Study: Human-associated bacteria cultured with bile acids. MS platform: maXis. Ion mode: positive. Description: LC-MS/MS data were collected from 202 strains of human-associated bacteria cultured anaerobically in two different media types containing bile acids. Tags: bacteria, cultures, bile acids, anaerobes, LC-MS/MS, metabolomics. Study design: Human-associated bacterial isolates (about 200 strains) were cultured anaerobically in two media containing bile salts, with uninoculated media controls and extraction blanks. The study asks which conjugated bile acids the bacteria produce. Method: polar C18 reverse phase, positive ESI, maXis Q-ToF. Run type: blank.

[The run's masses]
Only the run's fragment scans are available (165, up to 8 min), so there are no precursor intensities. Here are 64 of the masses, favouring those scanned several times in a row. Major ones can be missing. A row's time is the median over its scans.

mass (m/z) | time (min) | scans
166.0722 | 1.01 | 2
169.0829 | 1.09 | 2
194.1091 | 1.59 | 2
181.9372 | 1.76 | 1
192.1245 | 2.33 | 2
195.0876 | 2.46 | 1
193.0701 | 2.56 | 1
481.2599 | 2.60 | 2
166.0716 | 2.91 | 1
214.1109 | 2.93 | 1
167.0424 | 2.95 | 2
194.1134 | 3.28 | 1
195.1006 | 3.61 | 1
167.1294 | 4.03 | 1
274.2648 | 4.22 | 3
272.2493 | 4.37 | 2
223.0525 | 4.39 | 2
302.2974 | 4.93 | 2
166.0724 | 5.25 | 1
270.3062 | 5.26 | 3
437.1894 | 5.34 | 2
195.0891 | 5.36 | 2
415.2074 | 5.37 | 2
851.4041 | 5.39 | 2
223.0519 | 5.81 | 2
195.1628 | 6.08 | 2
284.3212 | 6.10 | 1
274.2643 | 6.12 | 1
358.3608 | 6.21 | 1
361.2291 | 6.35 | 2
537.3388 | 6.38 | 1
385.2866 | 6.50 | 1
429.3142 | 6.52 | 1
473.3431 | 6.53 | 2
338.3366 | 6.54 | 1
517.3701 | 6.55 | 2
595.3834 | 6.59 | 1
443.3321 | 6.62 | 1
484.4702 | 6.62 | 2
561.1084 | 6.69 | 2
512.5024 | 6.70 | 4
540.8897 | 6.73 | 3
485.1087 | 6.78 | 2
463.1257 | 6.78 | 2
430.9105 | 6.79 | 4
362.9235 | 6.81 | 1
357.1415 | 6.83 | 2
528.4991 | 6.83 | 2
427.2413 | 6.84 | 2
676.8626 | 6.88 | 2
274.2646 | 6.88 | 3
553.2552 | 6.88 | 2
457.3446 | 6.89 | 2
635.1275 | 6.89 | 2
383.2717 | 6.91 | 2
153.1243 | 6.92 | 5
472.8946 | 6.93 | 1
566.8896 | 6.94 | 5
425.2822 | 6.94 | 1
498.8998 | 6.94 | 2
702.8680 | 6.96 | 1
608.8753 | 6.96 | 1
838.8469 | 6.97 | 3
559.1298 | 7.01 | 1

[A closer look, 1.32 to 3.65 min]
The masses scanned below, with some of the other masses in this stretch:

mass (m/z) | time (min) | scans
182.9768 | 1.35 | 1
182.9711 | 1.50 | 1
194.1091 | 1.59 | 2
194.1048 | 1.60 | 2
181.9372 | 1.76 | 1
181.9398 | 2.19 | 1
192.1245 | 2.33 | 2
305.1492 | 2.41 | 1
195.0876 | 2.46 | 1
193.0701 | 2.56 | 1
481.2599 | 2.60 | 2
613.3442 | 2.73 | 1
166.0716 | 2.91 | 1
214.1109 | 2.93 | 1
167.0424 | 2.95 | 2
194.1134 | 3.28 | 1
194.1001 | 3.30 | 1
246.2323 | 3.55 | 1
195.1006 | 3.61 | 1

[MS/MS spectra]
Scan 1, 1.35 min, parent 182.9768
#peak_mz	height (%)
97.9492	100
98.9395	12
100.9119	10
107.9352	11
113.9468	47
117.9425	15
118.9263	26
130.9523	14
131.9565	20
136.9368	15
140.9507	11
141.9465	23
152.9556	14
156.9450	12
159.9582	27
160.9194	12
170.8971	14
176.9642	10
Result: Reads as inorganic or metal-containing ion. Confidence 0.65.

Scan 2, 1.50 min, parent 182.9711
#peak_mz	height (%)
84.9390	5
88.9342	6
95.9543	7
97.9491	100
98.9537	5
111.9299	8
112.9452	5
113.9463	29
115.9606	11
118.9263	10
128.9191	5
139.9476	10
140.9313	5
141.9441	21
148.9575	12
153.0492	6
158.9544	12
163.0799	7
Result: Reads as inorganic or metal-containing ion. Confidence 0.65.

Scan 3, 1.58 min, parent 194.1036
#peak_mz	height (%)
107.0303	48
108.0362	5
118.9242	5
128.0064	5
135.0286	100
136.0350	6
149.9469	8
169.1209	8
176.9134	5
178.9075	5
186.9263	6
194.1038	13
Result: Tentative composition C8H12N5O+. A better scan would help confirm this.

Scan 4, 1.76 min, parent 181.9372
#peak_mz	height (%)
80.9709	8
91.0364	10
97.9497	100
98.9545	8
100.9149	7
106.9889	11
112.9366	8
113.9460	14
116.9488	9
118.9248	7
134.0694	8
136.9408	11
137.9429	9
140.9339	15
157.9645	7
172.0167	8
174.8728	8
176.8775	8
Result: Reads as inorganic or metal-containing ion. Confidence 0.65.

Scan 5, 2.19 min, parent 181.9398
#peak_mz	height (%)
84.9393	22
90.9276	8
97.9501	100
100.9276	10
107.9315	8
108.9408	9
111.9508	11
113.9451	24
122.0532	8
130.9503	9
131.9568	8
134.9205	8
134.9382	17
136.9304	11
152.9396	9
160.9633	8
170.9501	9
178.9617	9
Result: Reads as inorganic or metal-containing ion. Confidence 0.65.

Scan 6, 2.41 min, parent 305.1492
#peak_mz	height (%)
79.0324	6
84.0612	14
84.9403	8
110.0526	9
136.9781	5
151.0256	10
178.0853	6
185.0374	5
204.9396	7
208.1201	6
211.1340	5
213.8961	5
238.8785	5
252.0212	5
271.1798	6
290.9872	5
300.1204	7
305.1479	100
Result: Tentative composition C16H21N2O4+. Possibly formed in the source.

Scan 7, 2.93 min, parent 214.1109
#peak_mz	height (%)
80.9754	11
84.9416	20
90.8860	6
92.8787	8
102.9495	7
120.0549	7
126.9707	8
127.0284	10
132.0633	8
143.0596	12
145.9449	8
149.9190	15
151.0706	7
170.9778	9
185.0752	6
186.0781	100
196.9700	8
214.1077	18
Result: No annotation.

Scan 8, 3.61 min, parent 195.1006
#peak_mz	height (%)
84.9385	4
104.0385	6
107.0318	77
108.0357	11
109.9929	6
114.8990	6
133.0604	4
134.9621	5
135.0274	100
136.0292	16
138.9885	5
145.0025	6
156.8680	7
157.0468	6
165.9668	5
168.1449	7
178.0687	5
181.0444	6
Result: Tentative composition C11H15O3+. A better scan would help confirm this. Much of the strong signal is not assigned to this ion.

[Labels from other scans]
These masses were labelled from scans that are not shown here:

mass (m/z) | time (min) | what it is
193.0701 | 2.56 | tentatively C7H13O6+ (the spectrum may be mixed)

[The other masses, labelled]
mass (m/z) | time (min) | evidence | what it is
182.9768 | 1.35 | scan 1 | probably an inorganic or metal-containing ion
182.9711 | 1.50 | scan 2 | probably an inorganic or metal-containing ion
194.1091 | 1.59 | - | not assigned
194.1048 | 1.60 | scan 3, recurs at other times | tentatively C8H12N5O+ (perhaps background, or a peak's tail)
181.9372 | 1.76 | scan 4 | probably an inorganic or metal-containing ion
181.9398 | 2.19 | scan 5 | probably an inorganic or metal-containing ion
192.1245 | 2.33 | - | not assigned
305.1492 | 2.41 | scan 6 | tentatively C16H21N2O4+
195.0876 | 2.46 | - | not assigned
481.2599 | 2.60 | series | probably an ethoxylated polymer, in a series 44.026 Da apart in neutral mass
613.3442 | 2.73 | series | probably an ethoxylated polymer, in a series 44.026 Da apart in neutral mass
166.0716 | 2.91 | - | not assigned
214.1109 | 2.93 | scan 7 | not assigned
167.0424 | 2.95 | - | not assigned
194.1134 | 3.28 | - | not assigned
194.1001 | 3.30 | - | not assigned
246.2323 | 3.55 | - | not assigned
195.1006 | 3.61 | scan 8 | tentatively C11H15O3+ (the spectrum may be mixed)